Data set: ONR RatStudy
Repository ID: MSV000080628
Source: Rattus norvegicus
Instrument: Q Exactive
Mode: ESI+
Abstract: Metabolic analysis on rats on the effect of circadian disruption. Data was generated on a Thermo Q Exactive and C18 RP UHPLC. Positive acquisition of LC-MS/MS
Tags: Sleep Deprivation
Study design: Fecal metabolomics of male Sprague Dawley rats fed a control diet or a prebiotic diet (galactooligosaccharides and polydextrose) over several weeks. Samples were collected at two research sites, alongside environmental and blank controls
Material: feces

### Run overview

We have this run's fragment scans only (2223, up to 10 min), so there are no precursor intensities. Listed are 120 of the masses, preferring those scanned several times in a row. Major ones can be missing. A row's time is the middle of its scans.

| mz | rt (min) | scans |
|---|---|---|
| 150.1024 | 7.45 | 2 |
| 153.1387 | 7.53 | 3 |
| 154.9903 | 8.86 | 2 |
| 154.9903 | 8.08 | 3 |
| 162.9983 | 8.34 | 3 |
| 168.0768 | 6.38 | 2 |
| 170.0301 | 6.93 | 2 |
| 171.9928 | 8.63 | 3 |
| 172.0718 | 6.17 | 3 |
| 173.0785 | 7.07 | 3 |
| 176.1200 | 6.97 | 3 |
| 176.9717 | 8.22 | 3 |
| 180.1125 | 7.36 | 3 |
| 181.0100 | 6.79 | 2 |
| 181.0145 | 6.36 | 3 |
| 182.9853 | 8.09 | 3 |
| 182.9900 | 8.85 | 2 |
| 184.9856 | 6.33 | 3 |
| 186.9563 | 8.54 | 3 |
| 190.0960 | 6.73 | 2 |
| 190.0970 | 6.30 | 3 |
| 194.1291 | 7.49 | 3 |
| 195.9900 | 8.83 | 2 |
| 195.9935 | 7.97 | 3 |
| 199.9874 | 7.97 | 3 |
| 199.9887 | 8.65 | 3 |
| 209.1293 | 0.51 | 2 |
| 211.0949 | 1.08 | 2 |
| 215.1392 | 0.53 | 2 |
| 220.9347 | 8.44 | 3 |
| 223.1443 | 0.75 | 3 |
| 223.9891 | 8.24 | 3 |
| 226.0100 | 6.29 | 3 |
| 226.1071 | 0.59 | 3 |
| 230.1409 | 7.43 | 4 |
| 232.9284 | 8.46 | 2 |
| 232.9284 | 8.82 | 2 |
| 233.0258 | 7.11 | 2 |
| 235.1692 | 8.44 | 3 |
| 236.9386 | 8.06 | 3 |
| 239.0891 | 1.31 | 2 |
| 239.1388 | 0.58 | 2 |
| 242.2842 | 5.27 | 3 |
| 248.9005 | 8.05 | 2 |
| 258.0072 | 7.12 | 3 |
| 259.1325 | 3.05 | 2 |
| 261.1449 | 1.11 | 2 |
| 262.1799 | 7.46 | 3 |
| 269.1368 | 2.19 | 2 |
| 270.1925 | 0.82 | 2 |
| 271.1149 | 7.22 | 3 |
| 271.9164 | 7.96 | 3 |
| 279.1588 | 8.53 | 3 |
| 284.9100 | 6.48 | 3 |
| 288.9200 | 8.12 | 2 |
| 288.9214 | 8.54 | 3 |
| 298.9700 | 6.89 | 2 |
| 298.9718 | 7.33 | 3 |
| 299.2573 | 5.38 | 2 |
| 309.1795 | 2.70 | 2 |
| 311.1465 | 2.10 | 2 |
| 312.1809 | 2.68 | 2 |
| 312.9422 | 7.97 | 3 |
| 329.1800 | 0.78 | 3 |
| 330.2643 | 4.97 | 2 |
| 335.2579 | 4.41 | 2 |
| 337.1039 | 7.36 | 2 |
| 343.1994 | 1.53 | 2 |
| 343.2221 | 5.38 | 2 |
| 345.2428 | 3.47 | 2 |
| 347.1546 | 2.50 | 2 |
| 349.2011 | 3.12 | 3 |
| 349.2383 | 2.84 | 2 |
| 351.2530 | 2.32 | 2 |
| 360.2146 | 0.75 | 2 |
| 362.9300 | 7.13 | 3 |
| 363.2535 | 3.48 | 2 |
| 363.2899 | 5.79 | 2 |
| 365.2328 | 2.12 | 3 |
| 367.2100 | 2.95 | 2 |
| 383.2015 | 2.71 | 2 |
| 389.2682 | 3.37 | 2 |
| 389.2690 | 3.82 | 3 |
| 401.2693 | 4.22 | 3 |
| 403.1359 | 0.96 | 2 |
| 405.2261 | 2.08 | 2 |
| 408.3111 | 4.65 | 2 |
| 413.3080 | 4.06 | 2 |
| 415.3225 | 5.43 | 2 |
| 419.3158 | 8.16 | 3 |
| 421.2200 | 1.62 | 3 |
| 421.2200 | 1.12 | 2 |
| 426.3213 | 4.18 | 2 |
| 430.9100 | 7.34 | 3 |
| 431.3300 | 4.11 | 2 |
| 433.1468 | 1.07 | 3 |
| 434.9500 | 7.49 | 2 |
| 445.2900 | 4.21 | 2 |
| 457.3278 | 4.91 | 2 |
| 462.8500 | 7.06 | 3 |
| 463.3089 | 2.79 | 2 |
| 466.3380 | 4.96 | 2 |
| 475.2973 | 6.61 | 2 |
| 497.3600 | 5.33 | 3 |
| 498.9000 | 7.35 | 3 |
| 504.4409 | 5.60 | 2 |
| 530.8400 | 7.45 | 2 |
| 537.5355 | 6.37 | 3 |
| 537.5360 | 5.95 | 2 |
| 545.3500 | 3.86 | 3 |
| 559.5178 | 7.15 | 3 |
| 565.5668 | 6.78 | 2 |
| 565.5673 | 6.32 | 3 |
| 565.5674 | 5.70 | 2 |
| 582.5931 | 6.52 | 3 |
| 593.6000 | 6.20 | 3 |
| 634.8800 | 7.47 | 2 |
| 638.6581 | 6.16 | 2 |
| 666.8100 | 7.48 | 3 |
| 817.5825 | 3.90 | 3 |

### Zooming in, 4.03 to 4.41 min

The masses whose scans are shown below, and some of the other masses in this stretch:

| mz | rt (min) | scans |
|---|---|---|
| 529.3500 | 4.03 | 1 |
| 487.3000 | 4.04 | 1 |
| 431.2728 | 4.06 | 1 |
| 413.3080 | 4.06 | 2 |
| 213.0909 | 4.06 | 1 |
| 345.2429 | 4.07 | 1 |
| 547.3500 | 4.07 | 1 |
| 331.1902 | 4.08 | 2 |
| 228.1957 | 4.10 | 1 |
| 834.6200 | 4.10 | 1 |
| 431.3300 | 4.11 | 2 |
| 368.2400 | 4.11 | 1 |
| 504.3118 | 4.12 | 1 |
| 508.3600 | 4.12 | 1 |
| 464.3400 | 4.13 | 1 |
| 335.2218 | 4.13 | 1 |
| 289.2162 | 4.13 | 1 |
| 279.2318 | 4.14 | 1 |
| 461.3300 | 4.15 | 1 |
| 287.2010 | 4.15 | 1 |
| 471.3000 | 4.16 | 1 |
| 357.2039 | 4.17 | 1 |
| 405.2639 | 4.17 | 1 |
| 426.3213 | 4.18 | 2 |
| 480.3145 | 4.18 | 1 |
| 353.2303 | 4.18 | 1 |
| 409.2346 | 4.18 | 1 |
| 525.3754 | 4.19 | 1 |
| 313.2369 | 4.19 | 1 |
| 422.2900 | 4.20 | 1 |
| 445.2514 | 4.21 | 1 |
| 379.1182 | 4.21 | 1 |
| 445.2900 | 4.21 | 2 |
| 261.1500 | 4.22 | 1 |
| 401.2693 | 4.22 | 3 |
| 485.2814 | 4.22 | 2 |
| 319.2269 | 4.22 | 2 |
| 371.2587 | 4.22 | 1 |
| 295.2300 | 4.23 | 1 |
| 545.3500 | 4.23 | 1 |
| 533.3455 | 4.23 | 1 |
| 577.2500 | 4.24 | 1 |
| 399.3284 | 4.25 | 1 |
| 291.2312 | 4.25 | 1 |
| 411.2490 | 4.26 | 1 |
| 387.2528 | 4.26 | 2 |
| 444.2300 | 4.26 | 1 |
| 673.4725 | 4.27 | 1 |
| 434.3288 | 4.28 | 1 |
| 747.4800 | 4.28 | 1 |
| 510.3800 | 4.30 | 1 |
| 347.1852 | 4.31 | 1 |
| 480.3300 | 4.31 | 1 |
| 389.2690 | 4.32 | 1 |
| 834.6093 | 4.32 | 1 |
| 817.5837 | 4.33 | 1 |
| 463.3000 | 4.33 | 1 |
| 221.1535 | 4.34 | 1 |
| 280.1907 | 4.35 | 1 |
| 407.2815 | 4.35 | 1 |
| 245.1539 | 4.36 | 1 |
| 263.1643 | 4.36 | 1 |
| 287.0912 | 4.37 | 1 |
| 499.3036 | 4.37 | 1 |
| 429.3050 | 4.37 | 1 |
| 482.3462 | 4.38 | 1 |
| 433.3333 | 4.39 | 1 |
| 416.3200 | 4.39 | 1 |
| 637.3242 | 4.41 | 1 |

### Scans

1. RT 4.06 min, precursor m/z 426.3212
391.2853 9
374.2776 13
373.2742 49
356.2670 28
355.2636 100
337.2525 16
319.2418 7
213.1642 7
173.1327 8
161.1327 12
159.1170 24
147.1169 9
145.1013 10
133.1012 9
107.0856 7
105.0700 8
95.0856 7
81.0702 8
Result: Ion formula C24H44NO5+; adduct and structure open. Likely class: Steroids and steroid derivatives.
Peak formulas, by exact mass: m/z 391.2853 C24H39O4+ | m/z 373.2742 C24H37O3+ | m/z 355.2636 C24H35O2+ | m/z 337.2525 C24H33O+ | m/z 213.1642 C16H21+ | m/z 173.1327 C13H17+ | m/z 161.1327 C12H17+ | m/z 159.1170 C12H15+ | m/z 147.1169 C11H15+ | m/z 145.1013 C11H13+ | m/z 133.1012 C10H13+ | m/z 107.0856 C8H11+ | m/z 105.0700 C8H9+ | m/z 95.0856 C7H11+ | m/z 81.0702 C6H9+

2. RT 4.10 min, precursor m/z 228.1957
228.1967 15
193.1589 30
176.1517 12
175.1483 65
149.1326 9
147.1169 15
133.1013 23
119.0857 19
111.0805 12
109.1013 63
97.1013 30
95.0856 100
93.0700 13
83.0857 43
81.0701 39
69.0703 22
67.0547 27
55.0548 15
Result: Ion formula C13H26NO2+; adduct and structure open. Likely class: Fatty Acyls.
Peak formulas, by exact mass: m/z 228.1967 precursor | m/z 193.1589 C13H21O+ | m/z 175.1483 C13H19+ | m/z 149.1326 C11H17+ | m/z 147.1169 C11H15+ | m/z 133.1013 C10H13+ | m/z 119.0857 C9H11+ | m/z 111.0805 C7H11O+ | m/z 109.1013 C8H13+ | m/z 97.1013 C7H13+ | m/z 95.0856 C7H11+ | m/z 93.0700 C7H9+ | m/z 83.0857 C6H11+ | m/z 81.0701 C6H9+ | m/z 69.0703 C5H9+ | m/z 67.0547 C5H7+ | m/z 55.0548 C4H7+

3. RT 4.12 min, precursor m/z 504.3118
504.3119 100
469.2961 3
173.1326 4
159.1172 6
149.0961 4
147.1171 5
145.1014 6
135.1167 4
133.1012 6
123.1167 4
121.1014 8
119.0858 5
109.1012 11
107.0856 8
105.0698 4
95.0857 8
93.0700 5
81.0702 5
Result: Low-mass fragments fit 173.1326 C13H17+, 159.1172 C12H15+, 147.1171 C11H15+, 145.1014 C11H13+, 135.1167 C10H15+, 133.1012 C10H13+, 123.1167 C9H15+, 121.1014 C9H13+, 119.0858 C9H11+, 109.1012 C8H13+, 107.0856 C8H11+, 105.0698 C8H9+, 95.0857 C7H11+, 93.0700 C7H9+, 81.0702 C6H9+. Candidate ion formulas, none certain: C32H42NO4+, score 0.34. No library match. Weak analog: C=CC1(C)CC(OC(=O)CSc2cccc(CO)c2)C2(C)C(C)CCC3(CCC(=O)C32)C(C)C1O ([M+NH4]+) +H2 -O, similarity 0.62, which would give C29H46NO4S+.

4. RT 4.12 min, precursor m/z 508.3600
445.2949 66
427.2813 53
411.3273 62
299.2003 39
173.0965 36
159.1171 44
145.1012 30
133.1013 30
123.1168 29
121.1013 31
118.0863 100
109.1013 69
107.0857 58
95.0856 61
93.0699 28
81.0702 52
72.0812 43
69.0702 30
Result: Best ion formula, uncertain: C29H50NO6+.
Peak formulas, by exact mass: m/z 445.2949 C27H41O5+ | m/z 411.3273 C28H43O2+ | m/z 173.0965 C12H13O+ | m/z 159.1171 C12H15+ | m/z 145.1012 C11H13+ | m/z 133.1013 C10H13+ | m/z 123.1168 C9H15+ | m/z 121.1013 C9H13+ | m/z 109.1013 C8H13+ | m/z 107.0857 C8H11+ | m/z 95.0856 C7H11+ | m/z 93.0699 C7H9+ | m/z 81.0702 C6H9+ | m/z 69.0702 C5H9+

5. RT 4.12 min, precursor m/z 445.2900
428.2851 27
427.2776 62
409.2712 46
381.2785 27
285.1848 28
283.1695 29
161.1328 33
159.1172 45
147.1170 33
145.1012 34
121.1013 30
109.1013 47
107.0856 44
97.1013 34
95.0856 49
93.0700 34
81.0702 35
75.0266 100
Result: Mass differences fit 2 H2O to 409.2712. Low-mass fragments fit 161.1328 C12H17+, 159.1172 C12H15+, 147.1170 C11H15+, 145.1012 C11H13+, 121.1013 C9H13+, 109.1013 C8H13+, 107.0856 C8H11+, 97.1013 C7H13+, 95.0856 C7H11+, 93.0700 C7H9+, 81.0702 C6H9+. No confident formula. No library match.

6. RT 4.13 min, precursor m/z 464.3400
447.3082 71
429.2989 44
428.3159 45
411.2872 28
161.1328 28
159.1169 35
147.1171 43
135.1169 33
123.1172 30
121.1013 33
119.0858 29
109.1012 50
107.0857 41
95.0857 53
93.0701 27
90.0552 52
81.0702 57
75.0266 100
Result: Best ion formula, uncertain: C27H46NO5+. This ion alone may not settle the call.
Peak formulas, by exact mass: m/z 447.3082 C27H43O5+ | m/z 429.2989 C27H41O4+ | m/z 428.3159 C27H42NO3+ | m/z 411.2872 C27H39O3+ | m/z 161.1328 C12H17+ | m/z 159.1169 C12H15+ | m/z 147.1171 C11H15+ | m/z 135.1169 C10H15+ | m/z 123.1172 C9H15+ | m/z 121.1013 C9H13+ | m/z 119.0858 C9H11+ | m/z 109.1012 C8H13+ | m/z 107.0857 C8H11+ | m/z 95.0857 C7H11+ | m/z 93.0701 C7H9+ | m/z 81.0702 C6H9+

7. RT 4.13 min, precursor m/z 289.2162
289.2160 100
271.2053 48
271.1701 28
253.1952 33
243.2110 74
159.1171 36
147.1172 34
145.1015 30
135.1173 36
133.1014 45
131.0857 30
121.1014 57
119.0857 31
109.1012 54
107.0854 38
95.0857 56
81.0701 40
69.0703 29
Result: Ion formula C19H29O2+; adduct and structure open. Likely class: Prenol lipids.
Peak formulas, by exact mass: m/z 289.2160 precursor | m/z 271.2053 C19H27O+ | m/z 253.1952 C19H25+ | m/z 243.2110 C18H27+ | m/z 159.1171 C12H15+ | m/z 147.1172 C11H15+ | m/z 145.1015 C11H13+ | m/z 135.1173 C10H15+ | m/z 133.1014 C10H13+ | m/z 131.0857 C10H11+ | m/z 121.1014 C9H13+ | m/z 119.0857 C9H11+ | m/z 109.1012 C8H13+ | m/z 107.0854 C8H11+ | m/z 95.0857 C7H11+ | m/z 81.0701 C6H9+ | m/z 69.0703 C5H9+

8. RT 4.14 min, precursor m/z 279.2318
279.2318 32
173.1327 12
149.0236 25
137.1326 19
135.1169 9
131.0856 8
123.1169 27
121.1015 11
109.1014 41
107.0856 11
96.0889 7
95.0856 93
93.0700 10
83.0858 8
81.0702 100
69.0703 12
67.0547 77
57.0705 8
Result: Ion formula C18H31O2+; adduct and structure open. Likely class: Fatty Acyls.
Peak formulas, by exact mass: m/z 279.2318 precursor | m/z 137.1326 C10H17+ | m/z 135.1169 C10H15+ | m/z 131.0856 C10H11+ | m/z 123.1169 C9H15+ | m/z 121.1015 C9H13+ | m/z 109.1014 C8H13+ | m/z 107.0856 C8H11+ | m/z 95.0856 C7H11+ | m/z 93.0700 C7H9+ | m/z 83.0858 C6H11+ | m/z 81.0702 C6H9+ | m/z 69.0703 C5H9+ | m/z 67.0547 C5H7+ | m/z 57.0705 C4H9+

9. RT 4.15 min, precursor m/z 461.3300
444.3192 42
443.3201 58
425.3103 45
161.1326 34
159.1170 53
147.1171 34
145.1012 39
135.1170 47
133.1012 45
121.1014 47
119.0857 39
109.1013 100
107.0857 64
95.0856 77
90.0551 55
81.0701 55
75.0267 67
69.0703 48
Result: Ion formula C28H45O5+; adduct and structure open.
Peak formulas, by exact mass: m/z 161.1326 C12H17+ | m/z 159.1170 C12H15+ | m/z 147.1171 C11H15+ | m/z 145.1012 C11H13+ | m/z 135.1170 C10H15+ | m/z 133.1012 C10H13+ | m/z 121.1014 C9H13+ | m/z 119.0857 C9H11+ | m/z 109.1013 C8H13+ | m/z 107.0857 C8H11+ | m/z 95.0856 C7H11+ | m/z 81.0701 C6H9+ | m/z 69.0703 C5H9+

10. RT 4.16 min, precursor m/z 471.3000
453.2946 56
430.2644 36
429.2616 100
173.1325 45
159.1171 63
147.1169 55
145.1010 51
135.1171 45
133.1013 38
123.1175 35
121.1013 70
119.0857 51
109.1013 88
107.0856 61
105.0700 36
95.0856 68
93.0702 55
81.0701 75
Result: Low-mass fragments fit 173.1325 C13H17+, 159.1171 C12H15+, 147.1169 C11H15+, 145.1010 C11H13+, 135.1171 C10H15+, 133.1013 C10H13+, 123.1175 C9H15+, 121.1013 C9H13+, 119.0857 C9H11+, 109.1013 C8H13+, 107.0856 C8H11+, 105.0700 C8H9+, 95.0856 C7H11+, 93.0702 C7H9+, 81.0701 C6H9+. No confident formula. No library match.

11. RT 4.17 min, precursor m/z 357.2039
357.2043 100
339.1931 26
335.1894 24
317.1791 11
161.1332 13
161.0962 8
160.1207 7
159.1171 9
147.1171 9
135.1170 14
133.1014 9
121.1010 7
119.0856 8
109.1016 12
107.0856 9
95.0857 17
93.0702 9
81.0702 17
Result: Ion C20H30NaO4+, likely [M+Na]+ of C20H30O4; structure open.
Peak formulas, by exact mass: m/z 357.2043 precursor | m/z 339.1931 C20H28NaO3+ | m/z 161.1332 C12H17+ | m/z 161.0962 C11H13O+ | m/z 159.1171 C12H15+ | m/z 147.1171 C11H15+ | m/z 135.1170 C10H15+ | m/z 133.1014 C10H13+ | m/z 121.1010 C9H13+ | m/z 119.0856 C9H11+ | m/z 109.1016 C8H13+ | m/z 107.0856 C8H11+ | m/z 95.0857 C7H11+ | m/z 93.0702 C7H9+ | m/z 81.0702 C6H9+

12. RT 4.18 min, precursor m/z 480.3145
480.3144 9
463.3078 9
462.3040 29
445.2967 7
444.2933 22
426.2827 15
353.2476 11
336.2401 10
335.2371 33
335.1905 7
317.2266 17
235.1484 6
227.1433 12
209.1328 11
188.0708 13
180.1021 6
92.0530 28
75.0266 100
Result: [M+H]+ of C27H45NO4S; a weak lead is CSCCNC(=O)CCC(C)C1CCC2C3C(=O)CC4CC(O)CCC4(C)C3CC(O)C12C or something close to it.
Candidates for C27H45NO4S [M+H]+, with the chance of each: 0.32 CSCCNC(=O)CCC(C)C1CCC2C3C(=O)CC4CC(O)CCC4(C)C3CC(O)C12C | 0.68 not listed
Peak formulas, by exact mass: m/z 480.3144 precursor | m/z 462.3040 C27H44NO3S+ | m/z 444.2933 C27H42NO2S+ | m/z 426.2827 C27H40NOS+ | m/z 353.2476 C24H33O2+ | m/z 335.2371 C24H31O+ | m/z 317.2266 C24H29+ | m/z 235.1484 C18H19+ | m/z 227.1433 C16H19O+ | m/z 209.1328 C16H17+ | m/z 188.0708 C11H10NO2+ | m/z 180.1021 C10H14NO2+ | m/z 92.0530 C3H10NS+ | m/z 75.0266 C3H7S+

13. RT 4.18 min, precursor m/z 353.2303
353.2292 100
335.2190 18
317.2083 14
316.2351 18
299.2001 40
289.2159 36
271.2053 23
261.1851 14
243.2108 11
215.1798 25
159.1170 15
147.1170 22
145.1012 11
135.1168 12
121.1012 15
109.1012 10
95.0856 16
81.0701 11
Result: Mass differences fit H2O to 335.2190, 2 H2O to 317.2083, 3 H2O to 299.2001, CH2O2 + H2O to 289.2159. Candidate ion formulas, none certain: C20H33O5+, score 0.54. Under C20H33O5+: fragment formulas: 299.2001 C20H27O2+, 289.2159 C19H29O2+, 271.2053 C19H27O+, 261.1851 C17H25O2+, 243.2108 C18H27+, 215.1798 C16H23+, 159.1170 C12H15+, 147.1170 C11H15+, 145.1012 C11H13+, 135.1168 C10H15+, 121.1012 C9H13+, 109.1012 C8H13+, 95.0856 C7H11+, 81.0701 C6H9+. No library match. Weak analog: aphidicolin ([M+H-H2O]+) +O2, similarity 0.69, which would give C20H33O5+.

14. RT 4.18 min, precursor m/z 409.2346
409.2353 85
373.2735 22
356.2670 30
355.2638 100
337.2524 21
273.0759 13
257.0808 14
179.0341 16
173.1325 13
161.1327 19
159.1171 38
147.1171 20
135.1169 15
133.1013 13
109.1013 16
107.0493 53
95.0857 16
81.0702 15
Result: Best ion formula, uncertain: C24H34NaO4+.
Peak formulas, by exact mass: m/z 409.2353 precursor | m/z 179.0341 C9H7O4+ | m/z 173.1325 C13H17+ | m/z 161.1327 C12H17+ | m/z 159.1171 C12H15+ | m/z 147.1171 C11H15+ | m/z 135.1169 C10H15+ | m/z 133.1013 C10H13+ | m/z 109.1013 C8H13+ | m/z 107.0493 C7H7O+ | m/z 95.0857 C7H11+ | m/z 81.0702 C6H9+

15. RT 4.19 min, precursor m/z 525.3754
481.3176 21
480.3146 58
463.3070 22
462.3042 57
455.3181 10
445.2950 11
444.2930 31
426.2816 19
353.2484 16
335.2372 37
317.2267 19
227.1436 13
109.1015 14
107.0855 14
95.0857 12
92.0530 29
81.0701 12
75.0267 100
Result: Low-mass fragments fit 109.1015 C8H13+, 107.0855 C8H11+, 95.0857 C7H11+, 81.0701 C6H9+. No confident formula. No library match.

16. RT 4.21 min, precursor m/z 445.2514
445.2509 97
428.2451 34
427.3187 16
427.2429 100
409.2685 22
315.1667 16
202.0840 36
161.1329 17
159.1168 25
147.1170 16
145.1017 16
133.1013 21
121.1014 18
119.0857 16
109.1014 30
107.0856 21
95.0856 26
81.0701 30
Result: Mass differences fit H2O to 427.2429. Low-mass fragments fit 161.1329 C12H17+, 159.1168 C12H15+, 147.1170 C11H15+, 145.1017 C11H13+, 133.1013 C10H13+, 121.1014 C9H13+, 119.0857 C9H11+, 109.1014 C8H13+, 107.0856 C8H11+, 95.0856 C7H11+, 81.0701 C6H9+. No confident formula. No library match.

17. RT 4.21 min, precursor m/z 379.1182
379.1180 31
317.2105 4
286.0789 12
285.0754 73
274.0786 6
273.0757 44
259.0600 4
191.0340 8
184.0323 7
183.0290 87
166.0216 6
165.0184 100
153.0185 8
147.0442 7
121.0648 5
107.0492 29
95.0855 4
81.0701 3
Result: Ion C22H19O6+, likely [M+H]+ of C22H18O6; structure open.
Candidates for C22H18O6 [M+H]+, with the chance of each: 0.13 Phelligrin A, O=C1CC(c2ccc(O)cc2)Oc2cc(O)c(Cc3ccccc3O)c(O)c21 | 0.04 O=C1CC(c2ccc(O)cc2)Oc2c(Cc3ccccc3O)c(O)cc(O)c21 (in silico) | 0.83 not listed
Peak formulas, by exact mass: m/z 379.1180 precursor | m/z 285.0754 C16H13O5+ | m/z 273.0757 C15H13O5+ | m/z 259.0600 C14H11O5+ | m/z 191.0340 C10H7O4+ | m/z 183.0290 C8H7O5+ | m/z 165.0184 C8H5O4+ | m/z 153.0185 C7H5O4+ | m/z 147.0442 C9H7O2+ | m/z 121.0648 C8H9O+ | m/z 107.0492 C7H7O+

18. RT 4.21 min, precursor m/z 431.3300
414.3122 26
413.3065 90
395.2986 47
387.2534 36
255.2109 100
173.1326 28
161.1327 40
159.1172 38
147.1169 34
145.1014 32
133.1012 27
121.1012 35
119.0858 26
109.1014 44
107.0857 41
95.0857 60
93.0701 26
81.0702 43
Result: Low-mass fragments fit 173.1326 C13H17+, 161.1327 C12H17+, 159.1172 C12H15+, 147.1169 C11H15+, 145.1014 C11H13+, 133.1012 C10H13+, 121.1012 C9H13+, 119.0858 C9H11+, 109.1014 C8H13+, 107.0857 C8H11+, 95.0857 C7H11+, 93.0701 C7H9+, 81.0702 C6H9+. No confident formula. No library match.

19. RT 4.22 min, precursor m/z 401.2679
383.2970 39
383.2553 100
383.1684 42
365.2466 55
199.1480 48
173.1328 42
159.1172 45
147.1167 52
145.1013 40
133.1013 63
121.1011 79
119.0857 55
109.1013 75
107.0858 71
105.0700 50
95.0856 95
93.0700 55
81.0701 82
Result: Mass differences fit 2 H2O to 365.2466. Low-mass fragments fit 173.1328 C13H17+, 159.1172 C12H15+, 147.1167 C11H15+, 145.1013 C11H13+, 133.1013 C10H13+, 121.1011 C9H13+, 119.0857 C9H11+, 109.1013 C8H13+, 107.0858 C8H11+, 105.0700 C8H9+, 95.0856 C7H11+, 93.0700 C7H9+, 81.0701 C6H9+. No confident formula. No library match.

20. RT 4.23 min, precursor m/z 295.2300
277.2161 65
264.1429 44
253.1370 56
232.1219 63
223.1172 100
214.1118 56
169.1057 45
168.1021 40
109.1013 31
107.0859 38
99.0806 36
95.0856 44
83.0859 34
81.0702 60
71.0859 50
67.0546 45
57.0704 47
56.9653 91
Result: Low-mass fragments fit 95.0856 C7H11+, 83.0859 C6H11+, 81.0702 C6H9+, 71.0859 C5H11+, 67.0546 C5H7+, 57.0704 C4H9+. No confident formula. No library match.

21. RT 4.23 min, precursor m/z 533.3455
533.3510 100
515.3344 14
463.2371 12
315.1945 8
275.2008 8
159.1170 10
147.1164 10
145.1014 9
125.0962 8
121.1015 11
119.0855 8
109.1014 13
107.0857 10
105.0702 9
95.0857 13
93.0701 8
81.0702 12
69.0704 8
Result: Best ion formula, uncertain: C31H49O7+.
Peak formulas, by exact mass: m/z 533.3510 precursor | m/z 515.3344 C31H47O6+ | m/z 315.1945 C20H27O3+ | m/z 275.2008 C18H27O2+ | m/z 159.1170 C12H15+ | m/z 147.1164 C11H15+ | m/z 145.1014 C11H13+ | m/z 125.0962 C8H13O+ | m/z 121.1015 C9H13+ | m/z 119.0855 C9H11+ | m/z 109.1014 C8H13+ | m/z 107.0857 C8H11+ | m/z 105.0702 C8H9+ | m/z 95.0857 C7H11+ | m/z 93.0701 C7H9+ | m/z 81.0702 C6H9+ | m/z 69.0704 C5H9+

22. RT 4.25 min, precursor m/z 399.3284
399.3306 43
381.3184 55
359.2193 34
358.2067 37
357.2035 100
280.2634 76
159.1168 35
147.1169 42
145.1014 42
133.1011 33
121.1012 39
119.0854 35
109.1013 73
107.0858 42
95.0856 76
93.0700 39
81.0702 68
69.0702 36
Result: Ion formula C27H43O2+; adduct and structure open. Likely class: Steroids and steroid derivatives. This scan alone may not settle the call.
Candidates for C27H42O2 [M+H]+, with the chance of each: 0.14 C=C(CCCC(C)C)C1CCC2C3=CC(O)C4CC(=O)CCC4(C)C3CCC12C | 0.04 9,10-seco-5,7,10(19),22-cholestatetraene-1,3-diol, C=C1C(=CC=C2CCCC3(C)C2CCC3C(C)C=CCC(C)C)CC(O)CC1O | 0.82 not listed
Peak formulas, by exact mass: m/z 399.3306 precursor | m/z 159.1168 C12H15+ | m/z 147.1169 C11H15+ | m/z 145.1014 C11H13+ | m/z 133.1011 C10H13+ | m/z 121.1012 C9H13+ | m/z 119.0854 C9H11+ | m/z 109.1013 C8H13+ | m/z 107.0858 C8H11+ | m/z 95.0856 C7H11+ | m/z 93.0700 C7H9+ | m/z 81.0702 C6H9+ | m/z 69.0702 C5H9+

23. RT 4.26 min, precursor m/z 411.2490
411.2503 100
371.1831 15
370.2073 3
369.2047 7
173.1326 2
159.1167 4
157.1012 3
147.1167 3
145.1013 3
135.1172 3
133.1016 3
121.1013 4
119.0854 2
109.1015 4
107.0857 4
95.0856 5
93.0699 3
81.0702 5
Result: Ion C24H36NaO4+, likely [M+Na]+ of C24H36O4; structure open.
Peak formulas, by exact mass: m/z 411.2503 precursor | m/z 369.2047 C21H30NaO4+ | m/z 173.1326 C13H17+ | m/z 159.1167 C12H15+ | m/z 157.1012 C12H13+ | m/z 147.1167 C11H15+ | m/z 145.1013 C11H13+ | m/z 135.1172 C10H15+ | m/z 133.1016 C10H13+ | m/z 121.1013 C9H13+ | m/z 119.0854 C9H11+ | m/z 109.1015 C8H13+ | m/z 107.0857 C8H11+ | m/z 95.0856 C7H11+ | m/z 93.0699 C7H9+ | m/z 81.0702 C6H9+

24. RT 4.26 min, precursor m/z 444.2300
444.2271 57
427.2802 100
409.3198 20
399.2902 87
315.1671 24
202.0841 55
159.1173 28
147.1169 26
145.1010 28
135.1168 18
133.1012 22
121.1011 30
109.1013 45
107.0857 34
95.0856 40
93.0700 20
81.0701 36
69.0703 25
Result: Low-mass fragments fit 159.1173 C12H15+, 147.1169 C11H15+, 145.1010 C11H13+, 135.1168 C10H15+, 133.1012 C10H13+, 121.1011 C9H13+, 109.1013 C8H13+, 107.0857 C8H11+, 95.0856 C7H11+, 93.0700 C7H9+, 81.0701 C6H9+, 69.0703 C5H9+. No confident formula. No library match.

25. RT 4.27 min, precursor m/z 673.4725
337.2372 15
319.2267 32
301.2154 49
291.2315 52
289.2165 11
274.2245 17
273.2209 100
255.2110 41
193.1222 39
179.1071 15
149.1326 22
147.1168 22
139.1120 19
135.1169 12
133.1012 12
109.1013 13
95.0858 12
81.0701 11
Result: Ion formula C40H65O8+; adduct and structure open.
Peak formulas, by exact mass: m/z 337.2372 C20H33O4+ | m/z 319.2267 C20H31O3+ | m/z 301.2154 C20H29O2+ | m/z 291.2315 C19H31O2+ | m/z 289.2165 C19H29O2+ | m/z 273.2209 C19H29O+ | m/z 255.2110 C19H27+ | m/z 193.1222 C12H17O2+ | m/z 179.1071 C11H15O2+ | m/z 149.1326 C11H17+ | m/z 147.1168 C11H15+ | m/z 139.1120 C9H15O+ | m/z 135.1169 C10H15+ | m/z 133.1012 C10H13+ | m/z 109.1013 C8H13+ | m/z 95.0858 C7H11+ | m/z 81.0701 C6H9+

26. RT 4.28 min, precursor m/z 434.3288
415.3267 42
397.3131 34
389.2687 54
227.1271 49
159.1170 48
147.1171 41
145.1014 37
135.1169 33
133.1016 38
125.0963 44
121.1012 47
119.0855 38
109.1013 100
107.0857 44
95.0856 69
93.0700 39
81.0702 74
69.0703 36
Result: Best ion formula, uncertain: C26H44NO4+. This ion alone may not settle the call.
Peak formulas, by exact mass: m/z 389.2687 C24H37O4+ | m/z 227.1271 C12H19O4+ | m/z 159.1170 C12H15+ | m/z 147.1171 C11H15+ | m/z 145.1014 C11H13+ | m/z 135.1169 C10H15+ | m/z 133.1016 C10H13+ | m/z 125.0963 C8H13O+ | m/z 121.1012 C9H13+ | m/z 119.0855 C9H11+ | m/z 109.1013 C8H13+ | m/z 107.0857 C8H11+ | m/z 95.0856 C7H11+ | m/z 93.0700 C7H9+ | m/z 81.0702 C6H9+ | m/z 69.0703 C5H9+

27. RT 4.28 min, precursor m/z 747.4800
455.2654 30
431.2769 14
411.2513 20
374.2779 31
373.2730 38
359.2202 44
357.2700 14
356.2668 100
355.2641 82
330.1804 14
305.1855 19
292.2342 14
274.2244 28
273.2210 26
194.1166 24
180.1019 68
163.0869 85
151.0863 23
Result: Best ion formula, uncertain: C44H68NaO8+. This ion alone may not settle the call.
Peak formulas, by exact mass: m/z 455.2654 C24H39O8+ | m/z 356.2668 C22H37NaO2+• | m/z 355.2641 C24H35O2+ | m/z 330.1804 C18H27NaO4+• | m/z 273.2210 C19H29O+

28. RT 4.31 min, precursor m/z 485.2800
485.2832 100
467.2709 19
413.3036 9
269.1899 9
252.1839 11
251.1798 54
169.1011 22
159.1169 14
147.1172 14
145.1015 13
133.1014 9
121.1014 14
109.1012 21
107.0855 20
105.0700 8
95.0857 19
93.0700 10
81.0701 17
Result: Mass differences fit H2O to 467.2709. Candidate ion formulas, none certain: C31H37N2O3+, score 0.70; C29H42O4P+, score 0.21. The first would be C31H36N2O3 as [M+H]+. Under C31H37N2O3+: assigned product ions: 467.2709 C31H35N2O2+, 269.1899 C19H25O+, 251.1798 C19H23+, 169.1011 C13H13+, 159.1169 C12H15+, 147.1172 C11H15+, 145.1015 C11H13+, 133.1014 C10H13+, 121.1014 C9H13+, 109.1012 C8H13+, 107.0855 C8H11+, 105.0700 C8H9+, 95.0857 C7H11+, 93.0700 C7H9+, 81.0701 C6H9+. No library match.

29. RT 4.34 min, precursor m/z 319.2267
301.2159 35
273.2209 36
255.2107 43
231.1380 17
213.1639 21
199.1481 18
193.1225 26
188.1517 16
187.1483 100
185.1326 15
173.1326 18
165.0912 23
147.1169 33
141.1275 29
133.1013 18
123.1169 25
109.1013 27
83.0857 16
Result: Ion formula C20H31O3+; adduct and structure open.
Peak formulas, by exact mass: m/z 301.2159 C20H29O2+ | m/z 273.2209 C19H29O+ | m/z 255.2107 C19H27+ | m/z 231.1380 C15H19O2+ | m/z 213.1639 C16H21+ | m/z 199.1481 C15H19+ | m/z 193.1225 C12H17O2+ | m/z 187.1483 C14H19+ | m/z 185.1326 C14H17+ | m/z 173.1326 C13H17+ | m/z 165.0912 C10H13O2+ | m/z 147.1169 C11H15+ | m/z 141.1275 C9H17O+ | m/z 133.1013 C10H13+ | m/z 123.1169 C9H15+ | m/z 109.1013 C8H13+ | m/z 83.0857 C6H11+

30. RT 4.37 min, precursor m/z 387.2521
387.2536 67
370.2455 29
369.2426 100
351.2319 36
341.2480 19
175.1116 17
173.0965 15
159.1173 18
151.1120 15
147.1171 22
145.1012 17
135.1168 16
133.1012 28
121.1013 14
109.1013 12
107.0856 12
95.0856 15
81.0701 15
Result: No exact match. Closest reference: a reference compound, CC(CCC(=O)O)C1CCC2C3CC(=O)C4CC(=O)CCC4(C)C3CCC12C ([M+H]+ 389.2686), shifted by -2.0157 (-H2). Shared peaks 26, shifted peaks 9. Likely C24H34O4, observed as [M+H]+. The link is tentative.
Peak formulas, by exact mass: m/z 387.2536 precursor | m/z 369.2426 C24H33O3+ | m/z 351.2319 C24H31O2+ | m/z 175.1116 C12H15O+ | m/z 173.0965 C12H13O+ | m/z 159.1173 C12H15+ | m/z 147.1171 C11H15+ | m/z 145.1012 C11H13+ | m/z 135.1168 C10H15+ | m/z 133.1012 C10H13+ | m/z 121.1013 C9H13+ | m/z 107.0856 C8H11+ | m/z 95.0856 C7H11+

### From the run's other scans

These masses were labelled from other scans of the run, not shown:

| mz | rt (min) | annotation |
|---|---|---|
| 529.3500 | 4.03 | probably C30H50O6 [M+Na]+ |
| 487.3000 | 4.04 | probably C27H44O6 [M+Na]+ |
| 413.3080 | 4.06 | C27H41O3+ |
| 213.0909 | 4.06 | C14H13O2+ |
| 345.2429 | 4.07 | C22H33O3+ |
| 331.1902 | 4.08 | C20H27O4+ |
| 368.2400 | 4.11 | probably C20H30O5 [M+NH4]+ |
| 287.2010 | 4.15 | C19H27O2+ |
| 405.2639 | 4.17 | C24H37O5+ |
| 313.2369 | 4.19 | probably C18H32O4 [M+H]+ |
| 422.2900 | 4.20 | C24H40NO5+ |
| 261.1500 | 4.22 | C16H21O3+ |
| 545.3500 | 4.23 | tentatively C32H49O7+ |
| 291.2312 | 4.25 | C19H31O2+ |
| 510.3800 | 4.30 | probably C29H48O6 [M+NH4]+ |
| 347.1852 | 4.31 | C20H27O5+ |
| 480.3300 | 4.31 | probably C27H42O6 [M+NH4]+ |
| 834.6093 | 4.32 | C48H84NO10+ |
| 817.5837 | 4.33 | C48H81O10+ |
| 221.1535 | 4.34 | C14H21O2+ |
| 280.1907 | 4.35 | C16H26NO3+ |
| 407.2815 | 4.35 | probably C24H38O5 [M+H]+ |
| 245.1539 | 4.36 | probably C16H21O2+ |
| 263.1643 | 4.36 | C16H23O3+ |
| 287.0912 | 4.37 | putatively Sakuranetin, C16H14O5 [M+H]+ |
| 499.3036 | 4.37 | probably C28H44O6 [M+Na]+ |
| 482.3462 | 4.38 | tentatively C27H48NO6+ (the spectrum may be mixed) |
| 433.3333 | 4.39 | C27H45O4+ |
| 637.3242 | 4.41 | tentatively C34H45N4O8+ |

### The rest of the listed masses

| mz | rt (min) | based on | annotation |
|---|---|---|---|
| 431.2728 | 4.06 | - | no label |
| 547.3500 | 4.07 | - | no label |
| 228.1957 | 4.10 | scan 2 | C13H26NO2+ |
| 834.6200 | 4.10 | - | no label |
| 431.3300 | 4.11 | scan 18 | no label |
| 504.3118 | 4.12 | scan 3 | no label |
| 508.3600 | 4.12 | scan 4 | tentatively C29H50NO6+ |
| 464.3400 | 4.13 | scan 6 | tentatively C27H46NO5+ |
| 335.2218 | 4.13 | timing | probably [M+H]+ of the molecule that gives 357.2039 (C20H30O4) |
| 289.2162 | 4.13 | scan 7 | C19H29O2+ |
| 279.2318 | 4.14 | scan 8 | C18H31O2+ |
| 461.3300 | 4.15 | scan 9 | C28H45O5+ |
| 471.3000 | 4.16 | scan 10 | no label |
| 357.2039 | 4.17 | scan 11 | probably C20H30O4 [M+Na]+ |
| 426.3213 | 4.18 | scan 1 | C24H44NO5+ |
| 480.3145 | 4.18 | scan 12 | tentatively CSCCNC(=O)CCC(C)C1CCC2C3C(=O)CC4CC(O)CCC4(C)C3CC(O)C12C or an isomer, C27H45NO4S [M+H]+ |
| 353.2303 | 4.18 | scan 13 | no label |
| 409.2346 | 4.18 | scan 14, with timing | probably [M+Na]+ of the molecule that gives 387.2528 (C24H34O4) |
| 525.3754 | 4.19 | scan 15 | no label |
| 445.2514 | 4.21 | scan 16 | no label |
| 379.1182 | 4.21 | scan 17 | probably C22H18O6 [M+H]+ |
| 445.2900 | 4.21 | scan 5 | no label |
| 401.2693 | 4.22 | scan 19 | no label |
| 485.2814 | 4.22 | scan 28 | no label |
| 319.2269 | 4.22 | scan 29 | C20H31O3+ |
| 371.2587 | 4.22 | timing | probably [M+H-H2O]+ of the molecule that gives 411.2490 (C24H36O4) |
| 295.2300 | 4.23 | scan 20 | no label |
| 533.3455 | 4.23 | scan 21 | tentatively C31H49O7+ |
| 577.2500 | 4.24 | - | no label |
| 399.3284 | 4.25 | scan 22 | probably C27H43O2+ |
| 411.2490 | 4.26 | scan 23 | probably C24H36O4 [M+Na]+ |
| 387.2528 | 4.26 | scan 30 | probably C24H34O4 [M+H]+ |
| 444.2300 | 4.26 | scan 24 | no label |
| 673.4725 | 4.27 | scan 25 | C40H65O8+ |
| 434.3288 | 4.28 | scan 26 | tentatively C26H44NO4+ |
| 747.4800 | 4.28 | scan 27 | tentatively C44H68NaO8+ |
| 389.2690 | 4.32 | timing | probably [M+H]+ of the molecule that gives 411.2490 (C24H36O4) |
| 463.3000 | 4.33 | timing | probably [M+H]+ of the molecule that gives 480.3300 (C27H42O6) |
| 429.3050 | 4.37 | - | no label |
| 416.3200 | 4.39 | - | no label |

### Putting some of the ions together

- At 4.17 min, 2 masses probably come from one molecule, C20H30O4: 357.2039 [M+Na]+ and 335.2218 [M+H]+.
- At 4.26 min, 3 masses probably come from one molecule, C24H36O4: 411.2490 [M+Na]+, 389.2690 [M+H]+ and 371.2587 [M+H-H2O]+.
- At 4.26 min, 2 masses probably come from one molecule, C24H34O4: 387.2528 [M+H]+ and 409.2346 [M+Na]+.
- At 4.31 min, 2 masses probably come from one molecule, C27H42O6: 480.3300 [M+NH4]+ and 463.3000 [M+H]+.